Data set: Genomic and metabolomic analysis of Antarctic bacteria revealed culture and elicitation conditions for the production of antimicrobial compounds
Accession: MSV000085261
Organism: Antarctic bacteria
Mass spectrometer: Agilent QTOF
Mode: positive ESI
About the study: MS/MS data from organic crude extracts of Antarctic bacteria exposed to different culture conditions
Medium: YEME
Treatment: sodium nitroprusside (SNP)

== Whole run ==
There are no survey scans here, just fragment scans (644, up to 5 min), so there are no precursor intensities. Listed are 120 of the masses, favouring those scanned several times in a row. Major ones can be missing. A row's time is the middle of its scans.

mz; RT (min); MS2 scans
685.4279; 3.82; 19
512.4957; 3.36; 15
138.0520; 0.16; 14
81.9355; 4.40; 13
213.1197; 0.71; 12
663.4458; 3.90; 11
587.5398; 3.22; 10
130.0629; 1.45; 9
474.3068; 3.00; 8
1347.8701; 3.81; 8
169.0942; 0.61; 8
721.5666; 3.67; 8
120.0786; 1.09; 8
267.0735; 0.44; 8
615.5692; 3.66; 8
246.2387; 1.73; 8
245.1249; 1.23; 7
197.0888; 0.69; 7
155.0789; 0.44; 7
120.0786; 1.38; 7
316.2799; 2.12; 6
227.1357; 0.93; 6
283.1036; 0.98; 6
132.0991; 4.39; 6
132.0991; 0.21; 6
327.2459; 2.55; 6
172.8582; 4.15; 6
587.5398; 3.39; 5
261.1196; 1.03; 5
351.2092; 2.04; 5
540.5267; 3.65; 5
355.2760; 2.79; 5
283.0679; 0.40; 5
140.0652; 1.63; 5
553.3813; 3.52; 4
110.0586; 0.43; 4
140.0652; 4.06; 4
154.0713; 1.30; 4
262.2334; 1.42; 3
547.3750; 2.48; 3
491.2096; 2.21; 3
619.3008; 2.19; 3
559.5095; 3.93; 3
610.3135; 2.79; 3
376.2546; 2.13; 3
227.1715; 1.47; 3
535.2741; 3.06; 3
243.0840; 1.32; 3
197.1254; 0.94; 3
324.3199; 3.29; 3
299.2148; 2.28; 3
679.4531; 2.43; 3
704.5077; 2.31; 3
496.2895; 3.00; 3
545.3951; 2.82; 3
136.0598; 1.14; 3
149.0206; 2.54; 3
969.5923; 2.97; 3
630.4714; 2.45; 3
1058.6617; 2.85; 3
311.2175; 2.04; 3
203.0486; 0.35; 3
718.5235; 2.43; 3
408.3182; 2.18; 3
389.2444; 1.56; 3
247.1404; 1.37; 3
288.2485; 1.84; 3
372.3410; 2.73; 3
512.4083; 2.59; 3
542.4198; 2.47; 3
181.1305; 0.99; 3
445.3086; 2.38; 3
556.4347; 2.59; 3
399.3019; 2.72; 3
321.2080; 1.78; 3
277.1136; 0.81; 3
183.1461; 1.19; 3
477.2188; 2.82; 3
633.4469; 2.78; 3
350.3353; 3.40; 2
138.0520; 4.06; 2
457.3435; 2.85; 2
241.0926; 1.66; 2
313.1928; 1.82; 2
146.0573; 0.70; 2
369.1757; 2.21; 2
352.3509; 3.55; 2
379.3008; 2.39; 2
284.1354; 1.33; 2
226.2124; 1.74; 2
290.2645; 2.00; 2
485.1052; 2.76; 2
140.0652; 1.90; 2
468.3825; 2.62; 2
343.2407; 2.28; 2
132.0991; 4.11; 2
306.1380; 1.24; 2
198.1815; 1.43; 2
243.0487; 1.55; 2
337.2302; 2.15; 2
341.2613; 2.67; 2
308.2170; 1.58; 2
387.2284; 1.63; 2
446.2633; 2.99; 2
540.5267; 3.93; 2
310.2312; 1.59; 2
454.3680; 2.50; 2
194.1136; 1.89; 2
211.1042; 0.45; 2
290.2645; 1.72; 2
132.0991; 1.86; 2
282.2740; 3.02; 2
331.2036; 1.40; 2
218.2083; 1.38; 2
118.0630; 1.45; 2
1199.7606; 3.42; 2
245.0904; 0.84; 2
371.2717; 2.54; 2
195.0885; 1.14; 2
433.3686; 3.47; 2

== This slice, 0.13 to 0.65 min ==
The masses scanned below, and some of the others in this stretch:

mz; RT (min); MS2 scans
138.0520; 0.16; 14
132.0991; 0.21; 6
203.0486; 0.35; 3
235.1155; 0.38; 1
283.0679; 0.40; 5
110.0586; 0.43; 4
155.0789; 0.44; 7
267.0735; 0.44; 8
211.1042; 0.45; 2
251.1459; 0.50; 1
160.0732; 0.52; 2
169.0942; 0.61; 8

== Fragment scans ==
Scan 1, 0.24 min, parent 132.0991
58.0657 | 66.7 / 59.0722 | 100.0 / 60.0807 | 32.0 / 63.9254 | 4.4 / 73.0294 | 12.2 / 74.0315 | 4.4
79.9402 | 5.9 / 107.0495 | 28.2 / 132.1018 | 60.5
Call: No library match. No formula scored well. Fragments with one fitting formula: 60.0807 C3H10N+.

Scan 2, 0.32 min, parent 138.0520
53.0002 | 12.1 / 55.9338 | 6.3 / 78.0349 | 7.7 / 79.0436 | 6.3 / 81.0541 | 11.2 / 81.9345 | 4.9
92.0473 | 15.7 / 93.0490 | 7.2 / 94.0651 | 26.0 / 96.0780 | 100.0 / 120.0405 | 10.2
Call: Best ion formula, uncertain: C5H9NNaO2+. This scan alone may not settle the call.

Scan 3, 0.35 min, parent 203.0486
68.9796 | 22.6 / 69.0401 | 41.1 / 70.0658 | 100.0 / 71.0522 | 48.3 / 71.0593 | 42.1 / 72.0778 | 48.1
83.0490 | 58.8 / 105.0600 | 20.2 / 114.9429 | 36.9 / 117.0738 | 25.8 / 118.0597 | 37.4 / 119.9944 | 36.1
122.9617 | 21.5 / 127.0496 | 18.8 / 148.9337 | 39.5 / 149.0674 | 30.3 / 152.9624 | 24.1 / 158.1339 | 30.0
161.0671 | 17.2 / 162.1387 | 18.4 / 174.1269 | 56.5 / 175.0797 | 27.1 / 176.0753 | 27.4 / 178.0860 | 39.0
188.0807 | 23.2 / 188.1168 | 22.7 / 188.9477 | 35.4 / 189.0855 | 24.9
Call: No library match. No formula scored well. Fragments with one fitting formula: 71.0593 C3H7N2+, 70.0658 C4H8N+.

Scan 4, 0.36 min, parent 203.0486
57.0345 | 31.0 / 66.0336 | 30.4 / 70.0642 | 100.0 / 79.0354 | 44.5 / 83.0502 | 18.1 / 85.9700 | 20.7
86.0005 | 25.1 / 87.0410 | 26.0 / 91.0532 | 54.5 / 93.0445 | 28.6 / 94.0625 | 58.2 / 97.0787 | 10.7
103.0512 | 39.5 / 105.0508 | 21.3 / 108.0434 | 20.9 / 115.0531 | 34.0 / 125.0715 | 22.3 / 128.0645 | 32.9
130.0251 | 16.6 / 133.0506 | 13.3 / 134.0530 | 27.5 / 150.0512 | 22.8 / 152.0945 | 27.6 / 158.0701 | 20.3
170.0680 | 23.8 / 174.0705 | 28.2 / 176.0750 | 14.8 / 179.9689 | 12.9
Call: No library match. No formula scored well. Fragments with one fitting formula: 83.0502 C5H7O+, 70.0642 C4H8N+, 57.0345 C3H5O+.

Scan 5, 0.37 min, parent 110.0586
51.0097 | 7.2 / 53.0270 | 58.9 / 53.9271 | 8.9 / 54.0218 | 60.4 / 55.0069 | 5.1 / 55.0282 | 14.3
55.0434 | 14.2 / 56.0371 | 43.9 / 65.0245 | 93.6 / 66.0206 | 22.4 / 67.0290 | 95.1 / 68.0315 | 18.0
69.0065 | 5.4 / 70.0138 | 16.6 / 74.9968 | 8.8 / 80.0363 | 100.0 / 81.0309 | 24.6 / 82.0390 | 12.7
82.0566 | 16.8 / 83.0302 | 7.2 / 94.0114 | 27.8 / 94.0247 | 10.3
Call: The ion is C6H8NO+. This scan alone may not settle the call. Some main peaks are unassigned, so the spectrum may be mixed.

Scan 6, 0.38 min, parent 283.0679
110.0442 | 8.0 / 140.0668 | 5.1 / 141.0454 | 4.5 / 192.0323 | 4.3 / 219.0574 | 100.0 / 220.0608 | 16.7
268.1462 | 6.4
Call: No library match. No formula scored well.

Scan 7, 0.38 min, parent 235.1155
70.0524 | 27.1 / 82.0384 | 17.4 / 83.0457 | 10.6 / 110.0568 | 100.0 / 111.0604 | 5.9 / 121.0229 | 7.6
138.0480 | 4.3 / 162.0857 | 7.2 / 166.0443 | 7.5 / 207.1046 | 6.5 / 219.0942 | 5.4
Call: [M+H]+ of C11H14N4O2; probably Cyclo(his-pro), O=C1C(Cc2cnc[nH]2)N=C(O)C2CCCN12 or a near isomer. This scan alone may not settle the call. (p = 0.75).
Chance of each structure for C11H14N4O2 [M+H]+:
- 0.47 Cyclo(his-pro), O=C1C(Cc2cnc[nH]2)N=C(O)C2CCCN12
- 0.53 other
Fragment ions:
- 82.0384 C3H4N3+

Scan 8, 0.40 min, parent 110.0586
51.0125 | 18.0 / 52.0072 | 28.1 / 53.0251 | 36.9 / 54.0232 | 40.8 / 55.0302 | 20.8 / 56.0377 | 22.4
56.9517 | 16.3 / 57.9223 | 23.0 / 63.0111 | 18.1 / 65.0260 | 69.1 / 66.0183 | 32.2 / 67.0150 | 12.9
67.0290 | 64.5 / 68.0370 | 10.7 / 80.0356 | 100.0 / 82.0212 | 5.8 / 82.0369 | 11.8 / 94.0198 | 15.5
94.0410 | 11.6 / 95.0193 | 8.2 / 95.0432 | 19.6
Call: Best ion formula, uncertain: C6H8NO+. This scan alone may not settle the call. Some main peaks are unassigned, so the spectrum may be mixed.

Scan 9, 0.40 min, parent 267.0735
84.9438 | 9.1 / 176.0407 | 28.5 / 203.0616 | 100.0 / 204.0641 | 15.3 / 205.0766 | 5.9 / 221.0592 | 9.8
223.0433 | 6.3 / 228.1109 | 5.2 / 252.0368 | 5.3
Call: Best ion formula, uncertain: C10H16N2NaO3S+. This scan alone may not settle the call. (p = 0.63).
Chance of each structure for C10H16N2O3S [M+Na]+:
- 0.22 Cyclo(L-Pro-OMet), C[S+]([O-])CCC1NC(=O)C2CCCN2C1=O
- 0.78 other
Fragment ions:
- 203.0616 C9H12N2NaS+ loss of CH2O2 + H2O
- 205.0766 C9H14N2NaS+ loss of CH2O3

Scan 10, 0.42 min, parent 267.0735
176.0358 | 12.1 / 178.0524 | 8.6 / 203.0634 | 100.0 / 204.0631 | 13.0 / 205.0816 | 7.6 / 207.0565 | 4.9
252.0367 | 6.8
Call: Best ion formula, uncertain: C10H16N2NaO3S+. This scan alone may not settle the call.

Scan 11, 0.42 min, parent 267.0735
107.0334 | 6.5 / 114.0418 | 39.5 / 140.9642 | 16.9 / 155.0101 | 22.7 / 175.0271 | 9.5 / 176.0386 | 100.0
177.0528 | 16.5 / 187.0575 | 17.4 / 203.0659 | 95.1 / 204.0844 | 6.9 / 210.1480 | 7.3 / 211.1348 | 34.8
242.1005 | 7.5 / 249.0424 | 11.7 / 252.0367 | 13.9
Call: Best ion formula, uncertain: C10H16N2NaO3S+. This scan alone may not settle the call. (p = 0.63).
Chance of each structure for C10H16N2O3S [M+Na]+:
- 0.22 Cyclo(L-Pro-OMet), C[S+]([O-])CCC1NC(=O)C2CCCN2C1=O
- 0.78 other
Fragment ions:
- 176.0386 C6H10NO3S+ loss of C4H6NNa
- 177.0528 C8H10NaO3+ loss of C2H6N2S
- 203.0659 C10H12NaO3+ loss of H4N2S

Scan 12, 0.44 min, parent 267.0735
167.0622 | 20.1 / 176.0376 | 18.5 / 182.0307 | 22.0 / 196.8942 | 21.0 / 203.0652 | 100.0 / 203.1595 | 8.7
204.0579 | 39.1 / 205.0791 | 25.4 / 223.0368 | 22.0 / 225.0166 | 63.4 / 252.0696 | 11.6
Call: Best ion formula, uncertain: C10H16N2NaO3S+. This scan alone may not settle the call.

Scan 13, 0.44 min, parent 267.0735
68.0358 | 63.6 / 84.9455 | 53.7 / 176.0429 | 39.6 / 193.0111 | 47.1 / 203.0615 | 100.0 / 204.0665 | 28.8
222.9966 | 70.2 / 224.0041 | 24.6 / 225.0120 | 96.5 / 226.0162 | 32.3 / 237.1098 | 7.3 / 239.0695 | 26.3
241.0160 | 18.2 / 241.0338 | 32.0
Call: Best ion formula, uncertain: C10H16N2NaO3S+. This scan alone may not settle the call. Some main peaks are unassigned, so the spectrum may be mixed.

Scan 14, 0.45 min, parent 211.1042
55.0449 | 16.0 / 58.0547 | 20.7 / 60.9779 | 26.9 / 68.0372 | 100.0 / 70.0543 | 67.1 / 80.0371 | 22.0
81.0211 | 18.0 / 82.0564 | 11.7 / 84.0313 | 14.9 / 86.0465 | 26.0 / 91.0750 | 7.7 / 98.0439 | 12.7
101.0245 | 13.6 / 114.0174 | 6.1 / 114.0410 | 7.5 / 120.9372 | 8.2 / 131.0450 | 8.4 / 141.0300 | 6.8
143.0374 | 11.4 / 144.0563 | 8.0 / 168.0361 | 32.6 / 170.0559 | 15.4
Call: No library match. No formula scored well. Fragments with one fitting formula: 91.0750 C4H11O2+.

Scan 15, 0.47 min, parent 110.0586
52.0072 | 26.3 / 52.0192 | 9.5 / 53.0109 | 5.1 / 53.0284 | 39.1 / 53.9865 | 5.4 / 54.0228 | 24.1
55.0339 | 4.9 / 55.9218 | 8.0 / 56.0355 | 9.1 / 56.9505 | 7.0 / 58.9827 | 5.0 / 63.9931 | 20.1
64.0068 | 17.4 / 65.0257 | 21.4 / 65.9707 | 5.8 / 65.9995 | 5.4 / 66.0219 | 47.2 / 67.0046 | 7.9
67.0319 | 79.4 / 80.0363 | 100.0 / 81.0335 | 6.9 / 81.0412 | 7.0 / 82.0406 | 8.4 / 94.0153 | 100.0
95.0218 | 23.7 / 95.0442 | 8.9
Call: The ion is C6H8NO+. This scan alone may not settle the call. Some main peaks are unassigned, so the spectrum may be mixed.

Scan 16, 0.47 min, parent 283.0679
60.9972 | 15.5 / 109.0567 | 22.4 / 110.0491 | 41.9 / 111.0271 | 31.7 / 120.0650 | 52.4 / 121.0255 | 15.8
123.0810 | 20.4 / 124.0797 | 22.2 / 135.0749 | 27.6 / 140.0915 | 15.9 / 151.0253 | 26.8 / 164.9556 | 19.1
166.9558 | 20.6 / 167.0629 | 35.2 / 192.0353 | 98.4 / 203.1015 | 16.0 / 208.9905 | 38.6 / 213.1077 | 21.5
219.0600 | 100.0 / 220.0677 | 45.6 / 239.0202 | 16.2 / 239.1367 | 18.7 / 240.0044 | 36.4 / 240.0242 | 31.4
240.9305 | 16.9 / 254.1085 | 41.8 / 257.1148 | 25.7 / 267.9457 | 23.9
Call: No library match. No formula scored well. Losses from the precursor: HPO3 to 203.1015, C5H8O4 to 151.0253. Fragments with one fitting formula: 140.0915 C5H10N5+, 120.0650 C4H10NO3+.

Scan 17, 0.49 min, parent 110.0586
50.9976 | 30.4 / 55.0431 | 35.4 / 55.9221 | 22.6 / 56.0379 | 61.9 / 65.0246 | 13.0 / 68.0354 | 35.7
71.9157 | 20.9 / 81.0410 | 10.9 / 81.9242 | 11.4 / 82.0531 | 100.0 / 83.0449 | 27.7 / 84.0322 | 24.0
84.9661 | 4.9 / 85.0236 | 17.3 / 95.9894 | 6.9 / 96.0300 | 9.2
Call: The ion is C6H8NO+. This scan alone may not settle the call.

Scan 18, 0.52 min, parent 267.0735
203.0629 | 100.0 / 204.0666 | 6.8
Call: Best ion formula, uncertain: C10H16N2NaO3S+. This scan alone may not settle the call.

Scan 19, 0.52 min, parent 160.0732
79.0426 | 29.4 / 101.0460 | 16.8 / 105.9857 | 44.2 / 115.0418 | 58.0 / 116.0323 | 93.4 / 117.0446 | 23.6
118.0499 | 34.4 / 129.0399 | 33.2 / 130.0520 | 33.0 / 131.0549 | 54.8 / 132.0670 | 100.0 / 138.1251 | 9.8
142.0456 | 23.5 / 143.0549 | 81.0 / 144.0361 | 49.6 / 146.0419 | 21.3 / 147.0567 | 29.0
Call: Best ion formula, uncertain: C8H11NNaO+. This ion alone may not settle the call.

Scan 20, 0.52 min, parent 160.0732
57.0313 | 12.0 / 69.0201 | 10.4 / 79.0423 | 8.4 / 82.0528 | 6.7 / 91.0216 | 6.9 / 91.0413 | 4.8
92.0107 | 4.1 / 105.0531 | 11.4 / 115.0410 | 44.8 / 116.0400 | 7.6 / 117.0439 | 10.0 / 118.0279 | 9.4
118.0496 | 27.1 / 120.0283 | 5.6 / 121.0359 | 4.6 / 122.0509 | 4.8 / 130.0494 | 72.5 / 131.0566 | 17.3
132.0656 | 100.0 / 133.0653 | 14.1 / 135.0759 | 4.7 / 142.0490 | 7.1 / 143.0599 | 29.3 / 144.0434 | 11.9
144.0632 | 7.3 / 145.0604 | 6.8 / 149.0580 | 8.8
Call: Probably not a sample metabolite as such: magnesium adduct ion, MgC9H12O+. (p = 0.51)

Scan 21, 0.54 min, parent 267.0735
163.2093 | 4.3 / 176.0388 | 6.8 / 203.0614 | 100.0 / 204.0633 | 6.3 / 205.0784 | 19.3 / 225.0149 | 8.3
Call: Best ion formula, uncertain: C10H16N2NaO3S+. This scan alone may not settle the call. (p = 0.57).
Chance of each structure for C10H16N2O3S [M+Na]+:
- 0.22 Cyclo(L-Pro-OMet), C[S+]([O-])CCC1NC(=O)C2CCCN2C1=O
- 0.78 other
Fragment ions:
- 203.0614 C9H12N2NaS+ loss of CH2O2 + H2O
- 205.0784 C9H14N2NaS+ loss of CH2O3

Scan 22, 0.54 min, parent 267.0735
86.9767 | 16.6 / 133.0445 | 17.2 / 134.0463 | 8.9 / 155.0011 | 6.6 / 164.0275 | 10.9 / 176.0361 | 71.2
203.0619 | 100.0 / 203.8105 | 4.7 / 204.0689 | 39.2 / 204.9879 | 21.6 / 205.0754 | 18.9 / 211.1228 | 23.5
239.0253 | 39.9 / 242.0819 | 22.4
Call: Best ion formula, uncertain: C10H16N2NaO3S+. This scan alone may not settle the call. (p = 0.61).
Chance of each structure for C10H16N2O3S [M+Na]+:
- 0.22 Cyclo(L-Pro-OMet), C[S+]([O-])CCC1NC(=O)C2CCCN2C1=O
- 0.78 other
Fragment ions:
- 203.0619 C9H12N2NaS+ loss of CH2O2 + H2O
- 204.0689 C8H14NO3S+ loss of C2H2NNa
- 205.0754 C9H14N2NaS+ loss of CH2O3

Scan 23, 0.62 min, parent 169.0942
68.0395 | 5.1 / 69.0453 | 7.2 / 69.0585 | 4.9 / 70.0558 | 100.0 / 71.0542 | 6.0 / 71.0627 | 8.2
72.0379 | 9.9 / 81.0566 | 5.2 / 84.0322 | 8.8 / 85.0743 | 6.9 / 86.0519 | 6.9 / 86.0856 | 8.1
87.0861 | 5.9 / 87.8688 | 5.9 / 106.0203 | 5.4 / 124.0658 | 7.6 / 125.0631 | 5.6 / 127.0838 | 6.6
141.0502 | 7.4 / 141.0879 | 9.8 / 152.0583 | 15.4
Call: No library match. No formula scored well. Fragments with one fitting formula: 85.0743 C4H9N2+.

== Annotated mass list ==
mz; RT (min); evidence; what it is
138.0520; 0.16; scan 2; tentatively C5H9NNaO2+
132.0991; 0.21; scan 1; unknown
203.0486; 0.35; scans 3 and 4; unknown
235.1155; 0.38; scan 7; likely Cyclo(his-pro) or an isomer, C11H14N4O2 [M+H]+
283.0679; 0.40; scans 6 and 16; unknown
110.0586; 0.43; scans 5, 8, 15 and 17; probably C6H8NO+ (the spectrum may be mixed)
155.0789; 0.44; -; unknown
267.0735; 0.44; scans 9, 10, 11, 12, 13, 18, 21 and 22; tentatively C10H16N2NaO3S+
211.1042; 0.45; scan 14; unknown
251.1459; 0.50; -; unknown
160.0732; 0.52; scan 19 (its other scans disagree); tentatively C8H11NNaO+
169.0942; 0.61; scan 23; unknown